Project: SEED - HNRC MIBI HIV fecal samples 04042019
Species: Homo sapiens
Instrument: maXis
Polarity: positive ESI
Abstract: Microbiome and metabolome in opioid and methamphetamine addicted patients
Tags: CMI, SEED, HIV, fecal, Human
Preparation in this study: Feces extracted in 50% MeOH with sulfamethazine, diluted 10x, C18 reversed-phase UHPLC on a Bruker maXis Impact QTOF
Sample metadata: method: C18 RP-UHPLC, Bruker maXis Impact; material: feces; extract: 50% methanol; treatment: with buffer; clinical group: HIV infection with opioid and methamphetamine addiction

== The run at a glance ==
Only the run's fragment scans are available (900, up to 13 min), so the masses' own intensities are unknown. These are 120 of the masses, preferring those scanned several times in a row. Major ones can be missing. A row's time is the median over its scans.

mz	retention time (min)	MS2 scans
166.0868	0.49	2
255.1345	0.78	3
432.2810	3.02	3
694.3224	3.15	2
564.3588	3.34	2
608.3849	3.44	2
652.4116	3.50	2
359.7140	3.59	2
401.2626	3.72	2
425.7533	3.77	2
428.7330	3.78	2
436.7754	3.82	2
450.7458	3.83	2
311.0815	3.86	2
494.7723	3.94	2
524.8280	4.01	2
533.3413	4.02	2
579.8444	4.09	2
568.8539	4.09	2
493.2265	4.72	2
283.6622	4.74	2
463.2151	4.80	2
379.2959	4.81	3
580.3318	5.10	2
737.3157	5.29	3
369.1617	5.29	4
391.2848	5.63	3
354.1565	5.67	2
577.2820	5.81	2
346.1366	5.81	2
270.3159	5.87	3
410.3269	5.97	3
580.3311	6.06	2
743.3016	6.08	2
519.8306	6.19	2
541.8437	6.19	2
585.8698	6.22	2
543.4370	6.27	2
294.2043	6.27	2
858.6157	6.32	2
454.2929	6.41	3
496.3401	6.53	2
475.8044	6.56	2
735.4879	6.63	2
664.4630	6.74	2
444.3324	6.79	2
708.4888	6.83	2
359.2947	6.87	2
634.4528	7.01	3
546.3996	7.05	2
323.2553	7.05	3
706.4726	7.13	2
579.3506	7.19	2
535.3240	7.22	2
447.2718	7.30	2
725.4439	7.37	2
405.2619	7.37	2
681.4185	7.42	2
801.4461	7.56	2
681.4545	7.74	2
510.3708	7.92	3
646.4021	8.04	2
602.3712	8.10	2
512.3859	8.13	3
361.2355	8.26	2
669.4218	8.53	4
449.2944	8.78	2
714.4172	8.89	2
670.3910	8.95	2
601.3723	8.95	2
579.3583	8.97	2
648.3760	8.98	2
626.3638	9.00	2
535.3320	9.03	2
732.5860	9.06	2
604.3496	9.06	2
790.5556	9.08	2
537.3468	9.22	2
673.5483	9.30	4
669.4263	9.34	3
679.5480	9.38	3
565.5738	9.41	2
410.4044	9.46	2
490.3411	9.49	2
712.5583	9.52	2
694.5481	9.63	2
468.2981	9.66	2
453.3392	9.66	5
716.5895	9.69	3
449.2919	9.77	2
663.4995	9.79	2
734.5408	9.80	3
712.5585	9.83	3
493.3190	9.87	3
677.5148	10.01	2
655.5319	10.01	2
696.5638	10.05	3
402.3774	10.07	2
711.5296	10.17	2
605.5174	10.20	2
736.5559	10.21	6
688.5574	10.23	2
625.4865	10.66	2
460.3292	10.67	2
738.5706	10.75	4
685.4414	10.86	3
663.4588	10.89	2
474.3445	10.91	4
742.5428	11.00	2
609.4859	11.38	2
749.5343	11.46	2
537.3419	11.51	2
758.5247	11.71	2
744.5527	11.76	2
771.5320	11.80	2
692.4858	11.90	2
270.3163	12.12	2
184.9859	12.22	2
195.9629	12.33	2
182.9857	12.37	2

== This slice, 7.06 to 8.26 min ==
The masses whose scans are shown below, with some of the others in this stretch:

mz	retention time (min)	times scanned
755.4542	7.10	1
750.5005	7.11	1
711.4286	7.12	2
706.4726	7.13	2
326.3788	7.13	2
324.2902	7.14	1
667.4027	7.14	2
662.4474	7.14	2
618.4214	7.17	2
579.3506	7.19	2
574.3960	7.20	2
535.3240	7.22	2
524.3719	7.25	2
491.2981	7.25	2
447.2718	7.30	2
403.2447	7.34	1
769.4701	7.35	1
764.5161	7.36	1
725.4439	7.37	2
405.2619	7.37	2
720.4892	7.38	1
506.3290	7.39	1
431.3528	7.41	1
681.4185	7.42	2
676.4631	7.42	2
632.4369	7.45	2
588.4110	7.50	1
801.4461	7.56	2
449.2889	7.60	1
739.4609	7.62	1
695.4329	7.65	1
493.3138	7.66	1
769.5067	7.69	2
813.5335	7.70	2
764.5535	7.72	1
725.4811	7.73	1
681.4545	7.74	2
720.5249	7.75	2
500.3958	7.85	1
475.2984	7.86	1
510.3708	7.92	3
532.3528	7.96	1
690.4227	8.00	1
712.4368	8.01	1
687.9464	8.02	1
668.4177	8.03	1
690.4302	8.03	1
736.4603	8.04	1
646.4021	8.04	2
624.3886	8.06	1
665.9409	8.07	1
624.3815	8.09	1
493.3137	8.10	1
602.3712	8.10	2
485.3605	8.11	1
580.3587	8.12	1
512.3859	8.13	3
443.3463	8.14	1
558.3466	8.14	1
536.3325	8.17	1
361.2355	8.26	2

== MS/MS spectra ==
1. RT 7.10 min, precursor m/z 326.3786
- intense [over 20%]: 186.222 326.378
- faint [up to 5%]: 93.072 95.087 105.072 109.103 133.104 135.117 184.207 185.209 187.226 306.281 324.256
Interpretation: Likely Didecyl-dimethylammonium, CCCCCCCCCC[N+](C)(C)CCCCCCCCCC or a close isomer (C22H48N, [M]+). Class: Organonitrogen compounds. This scan alone may not settle the call.
Fragment ions:
m/z 326.378 C22H48N+ (precursor)
m/z 186.222 C12H28N+
m/z 184.207 C12H26N+

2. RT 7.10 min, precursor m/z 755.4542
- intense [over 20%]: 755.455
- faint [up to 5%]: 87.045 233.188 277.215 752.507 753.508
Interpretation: Ion C38H68NaO13+, likely [M+Na]+ of C38H68O13; structure open. Another ion of the same compound would help confirm this.
Fragment ions:
m/z 755.455 C38H68NaO13+ (precursor)
m/z 277.215 C16H30NaO2+
m/z 233.188 C14H26NaO+
m/z 87.045 C4H7O2+

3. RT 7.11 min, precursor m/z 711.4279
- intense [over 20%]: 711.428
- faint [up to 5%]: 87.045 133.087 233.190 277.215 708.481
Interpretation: Tentative composition C36H64NaO12+. Another ion of the same compound would help confirm this.
Fragment ions:
m/z 711.428 C36H64NaO12+ (precursor)
m/z 277.215 C16H30NaO2+
m/z 233.190 C16H25O+
m/z 133.087 C6H13O3+
m/z 87.045 C4H7O2+

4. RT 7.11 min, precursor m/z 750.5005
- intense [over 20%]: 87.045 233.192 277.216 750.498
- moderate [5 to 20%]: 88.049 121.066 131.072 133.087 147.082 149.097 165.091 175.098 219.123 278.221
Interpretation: Comes out with scan 2, and together they fit one molecule, C38H68O13, as [M+Na]+ there and [M+NH4]+ here. Going by this scan only: Small ions: 149.097 C10H13O+, 133.087 C6H13O3+, 121.066 C8H9O+, 87.045 C4H7O2+.

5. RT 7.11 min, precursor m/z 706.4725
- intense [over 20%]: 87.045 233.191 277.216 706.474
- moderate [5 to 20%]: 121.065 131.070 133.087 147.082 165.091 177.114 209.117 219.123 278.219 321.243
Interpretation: Ion C36H68NO12+, likely [M+NH4]+ of C36H64O12; structure open.
Fragment ions:
m/z 706.474 C36H68NO12+ (precursor)
m/z 321.243 C20H33O3+
m/z 277.216 C18H29O2+
m/z 233.191 C16H25O+
m/z 219.123 C10H19O5+
m/z 177.114 C8H17O4+
m/z 165.091 C10H13O2+
m/z 147.082 C10H11O+
m/z 133.087 C6H13O3+
m/z 121.065 C8H9O+
m/z 87.045 C4H7O2+
Possible structures for C36H64O12 [M+NH4]+ (probability):
0.20 CCCCCCCCc1ccc(OCCOCCOCCOCCOCCOCCOCCOCCOCCOCCOC(C)=O)cc1
0.13 CC(=O)OCCOCCOCCOCCOCCOCCOCCOCCOCCOCCOc1ccc(C(C)(C)CC(C)(C)C)cc1 (in silico)
0.67 none of these

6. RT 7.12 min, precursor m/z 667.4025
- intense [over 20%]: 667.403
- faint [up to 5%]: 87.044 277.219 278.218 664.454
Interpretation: Ion formula C34H60NaO11+; adduct and structure open. Another ion of the same compound would help confirm this.

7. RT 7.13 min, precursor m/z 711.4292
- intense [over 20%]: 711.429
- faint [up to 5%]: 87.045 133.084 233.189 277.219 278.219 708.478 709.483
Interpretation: Appears at about the same time as scan 5, and the two masses fit one molecule, C36H64O12, as [M+NH4]+ there and [M+Na]+ here. So this ion is probably C36H64NaO12+.

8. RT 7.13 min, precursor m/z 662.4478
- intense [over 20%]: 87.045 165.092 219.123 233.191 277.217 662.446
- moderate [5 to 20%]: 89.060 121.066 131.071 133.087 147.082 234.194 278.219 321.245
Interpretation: Small ions: 165.092 C10H13O2+, 133.087 C6H13O3+, 89.060 C4H9O2+, 87.045 C4H7O2+.

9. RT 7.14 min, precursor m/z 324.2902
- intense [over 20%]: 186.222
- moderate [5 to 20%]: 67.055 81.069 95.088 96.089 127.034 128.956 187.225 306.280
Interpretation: Likely the lipid NAE 18:2 (C20H37NO2, [M+H]+).
Fragment ions:
m/z 306.280 C20H36NO+ (H2O lost)
m/z 186.222 C12H28N+
m/z 67.055 C5H7+

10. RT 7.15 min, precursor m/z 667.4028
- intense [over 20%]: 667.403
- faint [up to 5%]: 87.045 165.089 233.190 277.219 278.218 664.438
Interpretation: [M+Na]+ of C34H60O11; a weak lead is CCCCCCCCc1ccc(OCCOCCOCCOCCOCCOCCOCCOCCOCCOC(C)=O)cc1 or something close to it. Another ion of the same compound would help confirm this.
Fragment ions:
m/z 667.403 C34H60NaO11+ (precursor)
m/z 233.190 C16H25O+
m/z 165.089 C8H14NaO2+
m/z 87.045 C4H7O2+

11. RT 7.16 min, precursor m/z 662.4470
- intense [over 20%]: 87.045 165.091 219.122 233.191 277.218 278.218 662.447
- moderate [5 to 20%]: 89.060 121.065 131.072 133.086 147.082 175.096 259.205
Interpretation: Elutes with scan 10, and the two masses fit one molecule, C34H60O11, as [M+Na]+ there and [M+NH4]+ here. [M+NH4]+ of C34H60O11; a weak lead is CCCCCCCCc1ccc(OCCOCCOCCOCCOCCOCCOCCOCCOCCOC(C)=O)cc1 or something close to it.
Fragment ions:
m/z 662.447 C34H64NO11+ (precursor)
m/z 277.218 C18H29O2+
m/z 233.191 C16H25O+
m/z 165.091 C10H13O2+
m/z 147.082 C10H11O+
m/z 133.086 C6H13O3+
m/z 121.065 C8H9O+
m/z 89.060 C4H9O2+
m/z 87.045 C4H7O2+
Possible structures for C34H60O11 [M+NH4]+ (probability):
0.22 CCCCCCCCc1ccc(OCCOCCOCCOCCOCCOCCOCCOCCOCCOC(C)=O)cc1
0.06 CC(=O)OCCOCCOCCOCCOCCOCCOCCOCCOCCOc1ccc(C(C)(C)CC(C)(C)C)cc1 (in silico)
0.72 none of these

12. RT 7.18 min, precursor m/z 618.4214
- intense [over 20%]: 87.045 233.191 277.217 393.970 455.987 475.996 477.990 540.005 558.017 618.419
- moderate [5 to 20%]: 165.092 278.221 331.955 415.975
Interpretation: Ion formula C32H60NO10+; adduct and structure open. Some main peaks are unassigned, so the spectrum may be mixed.

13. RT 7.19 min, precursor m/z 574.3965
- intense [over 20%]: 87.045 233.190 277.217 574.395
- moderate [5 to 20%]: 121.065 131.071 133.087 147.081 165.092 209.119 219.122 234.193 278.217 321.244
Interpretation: Ion C30H56NO9+, likely [M+NH4]+ of C30H52O9; structure open.
Fragment ions:
m/z 574.395 C30H56NO9+ (precursor)
m/z 321.244 C20H33O3+
m/z 277.217 C18H29O2+
m/z 233.190 C16H25O+
m/z 209.119 C12H17O3+
m/z 165.092 C10H13O2+
m/z 147.081 C10H11O+
m/z 133.087 C6H13O3+
m/z 131.071 C6H11O3+
m/z 121.065 C8H9O+
m/z 87.045 C4H7O2+
Possible structures for C30H52O9 [M+NH4]+ (probability):
0.18 CC(=O)OCCOCCOCCOCCOCCOCCOCCOc1ccc(C(C)(C)CC(C)(C)C)cc1 (in silico)
0.17 CCCCCCCCc1ccc(OCCOCCOCCOCCOCCOCCOCCOC(C)=O)cc1
0.04 CCCCCCCCc1ccc(OCCOCCOCCOCCOCCOCCOCCOCC=O)cc1
0.61 none of these

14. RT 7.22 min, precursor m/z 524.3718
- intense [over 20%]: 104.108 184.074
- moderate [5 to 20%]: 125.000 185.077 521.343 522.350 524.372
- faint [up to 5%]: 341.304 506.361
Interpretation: Level 3: LPC 18:0 | C26H54NO7P | [M+H]+.
Fragment ions:
m/z 524.372 C26H55NO7P+ (precursor)
m/z 184.074 C5H15NO4P+
m/z 125.000 C2H6O4P+
m/z 104.108 C5H14NO+

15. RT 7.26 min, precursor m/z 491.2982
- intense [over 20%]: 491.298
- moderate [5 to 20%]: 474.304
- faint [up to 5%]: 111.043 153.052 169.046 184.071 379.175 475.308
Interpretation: Ion formula C26H44NaO7+; adduct and structure open. This scan alone may not settle the call.

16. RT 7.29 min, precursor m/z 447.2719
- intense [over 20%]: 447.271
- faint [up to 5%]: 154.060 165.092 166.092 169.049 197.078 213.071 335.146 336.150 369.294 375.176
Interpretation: Ion formula C24H40NaO6+; adduct and structure open. This scan alone may not settle the call.

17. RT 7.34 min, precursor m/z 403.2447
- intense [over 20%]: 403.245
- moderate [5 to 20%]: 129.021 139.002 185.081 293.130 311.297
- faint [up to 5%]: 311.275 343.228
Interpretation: Tentative composition C22H36NaO5+. This scan alone may not settle the call.

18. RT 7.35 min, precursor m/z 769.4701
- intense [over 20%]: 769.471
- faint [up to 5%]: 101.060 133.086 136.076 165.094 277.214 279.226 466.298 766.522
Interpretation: Ion formula C39H70NaO13+; adduct and structure open. Another ion of the same compound would help confirm this.

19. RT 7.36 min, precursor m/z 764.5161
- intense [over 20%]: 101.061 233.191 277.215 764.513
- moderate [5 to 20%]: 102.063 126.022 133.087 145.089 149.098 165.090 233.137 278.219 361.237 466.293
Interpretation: Small ions: 133.087 C6H13O3+, 101.061 C5H9O2+.

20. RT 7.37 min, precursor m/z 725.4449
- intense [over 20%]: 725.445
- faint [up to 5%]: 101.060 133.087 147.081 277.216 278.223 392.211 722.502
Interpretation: Tentative composition C43H67O5P2+. This scan alone may not settle the call.

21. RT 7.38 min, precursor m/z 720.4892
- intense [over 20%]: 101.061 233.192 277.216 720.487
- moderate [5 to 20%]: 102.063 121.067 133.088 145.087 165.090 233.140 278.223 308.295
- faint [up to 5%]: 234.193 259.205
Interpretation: Small ions: 145.087 C7H13O3+, 101.061 C5H9O2+.

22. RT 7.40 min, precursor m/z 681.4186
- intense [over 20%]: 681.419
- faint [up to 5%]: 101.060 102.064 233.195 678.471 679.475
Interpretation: Ion formula C35H62NaO11+; adduct and structure open. Another ion of the same compound would help confirm this.

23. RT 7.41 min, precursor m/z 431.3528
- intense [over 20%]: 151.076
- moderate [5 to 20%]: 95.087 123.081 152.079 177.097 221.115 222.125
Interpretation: Ion C28H47O3+, likely [M+H]+ of C28H46O3; structure open. Class: Prenol lipids.
Fragment ions:
m/z 151.076 C9H11O2+
m/z 123.081 C8H11O+
m/z 95.087 C7H11+
Possible structures for C28H46O3 [M+H]+ (probability):
0.08 Cc1c(O)cc2c(c1C)OC(C)(CCCC(C)CCCC(C)CCCC(C)C=O)CC2 (in silico)
0.04 Cc1c(O)cc2c(c1C)OC(C)(CCCC(C)CCCC(C)CCCC(C)C)CC2=O
0.03 Cc1c(O)cc2c(c1C)OC(C)(CCCC(C)CCCC(C)CCC1OC1(C)C)CC2 (in silico)
0.85 none of these

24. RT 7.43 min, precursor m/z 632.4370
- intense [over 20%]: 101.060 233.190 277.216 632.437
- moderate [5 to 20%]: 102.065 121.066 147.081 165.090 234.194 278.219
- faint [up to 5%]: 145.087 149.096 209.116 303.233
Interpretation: Ion C33H62NO10+, likely [M+NH4]+ of C33H58O10; structure open.
Fragment ions:
m/z 632.437 C33H62NO10+ (precursor)
m/z 277.216 C18H29O2+
m/z 147.081 C10H11O+
m/z 145.087 C7H13O3+
m/z 121.066 C8H9O+
m/z 101.060 C5H9O2+
Possible structures for C33H58O10 [M+NH4]+ (probability):
0.08 CCC(=O)OCCOCCOCCOCCOCCOCCOCCOCCOc1ccc(C(C)(C)CC(C)(C)C)cc1 (in silico)
0.03 CCCCCCCCc1ccc(OCCOCCOCCOCCOCCOCCOCCOCCC(=O)OCC)cc1
0.89 none of these

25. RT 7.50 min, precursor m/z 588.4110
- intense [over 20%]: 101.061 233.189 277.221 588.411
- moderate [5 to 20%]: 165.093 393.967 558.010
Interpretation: Tentative composition C31H58NO9+. This scan alone may not settle the call.
Fragment ions:
m/z 588.411 C31H58NO9+ (precursor)
m/z 165.093 C10H13O2+
m/z 101.061 C5H9O2+

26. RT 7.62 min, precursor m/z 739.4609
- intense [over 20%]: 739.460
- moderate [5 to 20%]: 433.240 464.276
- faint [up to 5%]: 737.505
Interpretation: Ion formula C38H68NaO12+; adduct and structure open. Another ion of the same compound would help confirm this.

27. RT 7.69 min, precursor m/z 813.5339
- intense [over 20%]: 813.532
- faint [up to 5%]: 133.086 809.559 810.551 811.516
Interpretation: Tentative composition C42H78NaO13+. Another ion of the same compound would help confirm this.

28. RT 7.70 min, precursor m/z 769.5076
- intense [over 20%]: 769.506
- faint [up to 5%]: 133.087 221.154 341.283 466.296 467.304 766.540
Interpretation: Ion formula C40H74NaO12+; adduct and structure open. Another ion of the same compound would help confirm this.

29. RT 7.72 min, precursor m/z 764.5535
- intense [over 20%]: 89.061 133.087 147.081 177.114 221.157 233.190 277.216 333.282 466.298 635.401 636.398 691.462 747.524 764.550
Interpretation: Small ions: 133.087 C6H13O3+, 89.061 C4H9O2+.

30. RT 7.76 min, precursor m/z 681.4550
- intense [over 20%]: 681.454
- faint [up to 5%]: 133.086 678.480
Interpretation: Ion C36H66NaO10+, likely [M+Na]+ of C36H66O10; structure open. Class: Benzene and substituted derivatives. Another ion of the same compound would help confirm this.

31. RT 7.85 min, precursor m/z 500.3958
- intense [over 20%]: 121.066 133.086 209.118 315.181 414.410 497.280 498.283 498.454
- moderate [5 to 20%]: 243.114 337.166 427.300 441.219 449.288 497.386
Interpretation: Ion formula C28H54NO6+; adduct and structure open. This scan alone may not settle the call. Some main peaks are unassigned, so the spectrum may be mixed.

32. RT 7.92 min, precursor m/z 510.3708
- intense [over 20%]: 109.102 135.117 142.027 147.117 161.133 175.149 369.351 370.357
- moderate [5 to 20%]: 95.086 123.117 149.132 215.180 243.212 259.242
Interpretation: C29H52NO4P, [M+H]+, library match (level 2). SMILES CC(C)CCCC(C)C1CCC2C3CC=C4CC(OP(=O)(O)OCCN)CCC4(C)C3CCC12C.
Fragment ions:
m/z 243.212 C18H27+
m/z 215.180 C16H23+
m/z 175.149 C13H19+
m/z 161.133 C12H17+
m/z 149.132 C11H17+
m/z 147.117 C11H15+
m/z 142.027 C2H9NO4P+
m/z 135.117 C10H15+
m/z 123.117 C9H15+
m/z 109.102 C8H13+
m/z 95.086 C7H11+

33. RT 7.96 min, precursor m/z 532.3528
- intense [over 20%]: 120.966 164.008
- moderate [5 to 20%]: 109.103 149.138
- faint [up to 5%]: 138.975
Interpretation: Appears at about the same time as scan 32, and together they fit one molecule, C29H52NO4P, as [M+H]+ there and [M+Na]+ here. [M+Na]+ of C29H52NO4P; a weak lead is CC(C)CCCC(C)C1CCC2C3CC=C4CC(OP(=O)(O)OCCN)CCC4(C)C3CCC12C or something close to it. Class: Steroids and steroid derivatives. This scan alone may not settle the call.
Fragment ions:
m/z 164.008 C2H8NNaO4P+
Possible structures for C29H52NO4P [M+Na]+ (probability):
0.18 CC(C)CCCC(C)C1CCC2C3CC=C4CC(OP(=O)(O)OCCN)CCC4(C)C3CCC12C
0.82 none of these

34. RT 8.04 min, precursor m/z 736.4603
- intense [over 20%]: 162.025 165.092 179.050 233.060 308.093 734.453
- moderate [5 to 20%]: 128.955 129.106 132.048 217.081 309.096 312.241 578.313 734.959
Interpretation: Ion C39H66N3O8S+, likely [M+H]+ of C39H65N3O8S; structure open. This scan alone may not settle the call.
Fragment ions:
m/z 217.081 C12H13N2S+
m/z 165.092 C10H13O2+
m/z 162.025 C8H6N2S+•
m/z 132.048 C5H10NOS+

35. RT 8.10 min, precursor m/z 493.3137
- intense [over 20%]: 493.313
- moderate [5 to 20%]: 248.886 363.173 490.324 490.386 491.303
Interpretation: Tentative composition C26H46NaO7+. Another ion of the same compound would help confirm this.

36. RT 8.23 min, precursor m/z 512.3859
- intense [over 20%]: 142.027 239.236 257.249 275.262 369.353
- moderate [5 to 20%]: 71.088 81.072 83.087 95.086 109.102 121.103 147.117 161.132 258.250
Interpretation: Ion C29H55NO4P+, likely [M+H]+ of C29H54NO4P; structure open. Class: Steroids and steroid derivatives. This scan alone may not settle the call.
Fragment ions:
m/z 369.353 C27H45+
m/z 275.262 C19H33N+•
m/z 147.117 C11H15+
m/z 142.027 C2H9NO4P+
m/z 109.102 C8H13+
m/z 95.086 C7H11+
m/z 83.087 C6H11+
Possible structures for C29H54NO4P [M+H]+ (probability):
0.13 CC(C)CCCC(C)C1CCC2C3CCC4CC(OP(=O)(O)OCCN)CCC4(C)C3CCC12C (in silico)
0.87 none of these

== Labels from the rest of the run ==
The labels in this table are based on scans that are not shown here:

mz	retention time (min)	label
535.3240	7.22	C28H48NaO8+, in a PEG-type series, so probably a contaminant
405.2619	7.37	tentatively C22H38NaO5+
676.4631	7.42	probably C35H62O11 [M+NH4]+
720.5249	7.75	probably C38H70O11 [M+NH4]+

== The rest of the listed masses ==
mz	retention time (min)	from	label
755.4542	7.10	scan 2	probably C38H68O13 [M+Na]+
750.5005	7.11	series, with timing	probably [M+NH4]+ of the molecule that gives 755.4542 (C38H68O13)
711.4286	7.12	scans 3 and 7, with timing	probably [M+Na]+ of the molecule that gives 706.4726 (C36H64O12), in a PEG-type series, so probably a contaminant
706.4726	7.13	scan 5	probably C36H64O12 [M+NH4]+, in a PEG-type series, so probably a contaminant
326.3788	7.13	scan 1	likely Didecyl-dimethylammonium or an isomer, C22H48N [M]+, usually a lab contaminant
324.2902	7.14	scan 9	likely NAE 18:2, C20H37NO2 [M+H]+
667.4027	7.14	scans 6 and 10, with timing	probably [M+Na]+ of the molecule that gives 662.4474 (C34H60O11), usually a lab contaminant
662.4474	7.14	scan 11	tentatively CCCCCCCCc1ccc(OCCOCCOCCOCCOCCOCCOCCOCCOCCOC(C)=O)cc1 or an isomer, C34H60O11 [M+NH4]+, usually a lab contaminant
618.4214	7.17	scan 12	probably C32H60NO10+ (the spectrum may be mixed), in a PEG-type series, so probably a contaminant
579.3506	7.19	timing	probably [M+Na]+ of the molecule that gives 574.3960 (C30H52O9), in a PEG-type series, so probably a contaminant
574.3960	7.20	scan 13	probably C30H52O9 [M+NH4]+, in a PEG-type series, so probably a contaminant
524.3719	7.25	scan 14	LPC 18:0, C26H54NO7P [M+H]+
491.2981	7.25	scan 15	probably C26H44NaO7+, in a PEG-type series, so probably a contaminant
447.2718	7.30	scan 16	probably C24H40NaO6+, in a PEG-type series, so probably a contaminant
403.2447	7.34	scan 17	tentatively C22H36NaO5+, in a PEG-type series, so probably a contaminant
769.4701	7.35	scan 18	probably C39H70NaO13+
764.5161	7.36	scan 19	unknown
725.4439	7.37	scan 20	tentatively C43H67O5P2+
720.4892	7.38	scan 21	unknown
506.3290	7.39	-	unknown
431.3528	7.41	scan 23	probably C28H46O3 [M+H]+
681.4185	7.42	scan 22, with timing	probably [M+Na]+ of the molecule that gives 676.4631 (C35H62O11)
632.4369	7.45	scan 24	probably C33H58O10 [M+NH4]+
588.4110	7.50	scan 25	tentatively C31H58NO9+
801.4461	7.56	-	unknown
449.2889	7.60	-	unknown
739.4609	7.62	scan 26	probably C38H68NaO12+
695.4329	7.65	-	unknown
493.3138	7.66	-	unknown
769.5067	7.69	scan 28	probably C40H74NaO12+
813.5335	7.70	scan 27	tentatively C42H78NaO13+
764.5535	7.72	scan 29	unknown
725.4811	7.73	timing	probably [M+Na]+ of the molecule that gives 720.5249 (C38H70O11)
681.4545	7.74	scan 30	probably C36H66O10 [M+Na]+
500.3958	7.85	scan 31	probably C28H54NO6+ (the spectrum may be mixed)
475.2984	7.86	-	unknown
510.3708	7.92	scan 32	putatively CC(C)CCCC(C)C1CCC2C3CC=C4CC(OP(=O)(O)OCCN)CCC4(C)C3CCC12C, C29H52NO4P [M+H]+
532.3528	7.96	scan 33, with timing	probably [M+Na]+ of the molecule that gives 510.3708 (C29H52NO4P)
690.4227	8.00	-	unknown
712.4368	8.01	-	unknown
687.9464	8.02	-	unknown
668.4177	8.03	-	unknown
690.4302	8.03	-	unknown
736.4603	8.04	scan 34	probably C39H65N3O8S [M+H]+
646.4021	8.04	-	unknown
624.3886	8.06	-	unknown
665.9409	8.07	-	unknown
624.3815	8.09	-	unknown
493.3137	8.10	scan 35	tentatively C26H46NaO7+
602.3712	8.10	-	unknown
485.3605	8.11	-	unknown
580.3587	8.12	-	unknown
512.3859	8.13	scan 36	probably C29H54NO4P [M+H]+
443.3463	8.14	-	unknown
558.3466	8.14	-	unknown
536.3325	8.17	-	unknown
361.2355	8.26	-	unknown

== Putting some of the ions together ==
- At 7.10 min, 2 masses probably come from one molecule, C38H68O13: 755.4542 [M+Na]+ and 750.5005 [M+NH4]+.
- At 7.13 min, 2 masses probably come from one molecule, C36H64O12, in a PEG-type series, so probably a contaminant: 706.4726 [M+NH4]+ and 711.4286 [M+Na]+.
- At 7.14 min, 2 masses probably come from one molecule, tentatively CCCCCCCCc1ccc(OCCOCCOCCOCCOCCOCCOCCOCCOCCOC(C)=O)cc1 or an isomer (C34H60O11), usually a lab contaminant: 662.4474 [M+NH4]+ and 667.4027 [M+Na]+.
- At 7.20 min, 2 masses probably come from one molecule, C30H52O9, in a PEG-type series, so probably a contaminant: 574.3960 [M+NH4]+ and 579.3506 [M+Na]+.
- At 7.42 min, 2 masses probably come from one molecule, C35H62O11: 676.4631 [M+NH4]+ and 681.4185 [M+Na]+.
- At 7.75 min, 2 masses probably come from one molecule, C38H70O11: 720.5249 [M+NH4]+ and 725.4811 [M+Na]+.
- At 7.92 min, 2 masses probably come from one molecule, putatively CC(C)CCCC(C)C1CCC2C3CC=C4CC(OP(=O)(O)OCCN)CCC4(C)C3CCC12C (C29H52NO4P): 510.3708 [M+H]+ and 532.3528 [M+Na]+.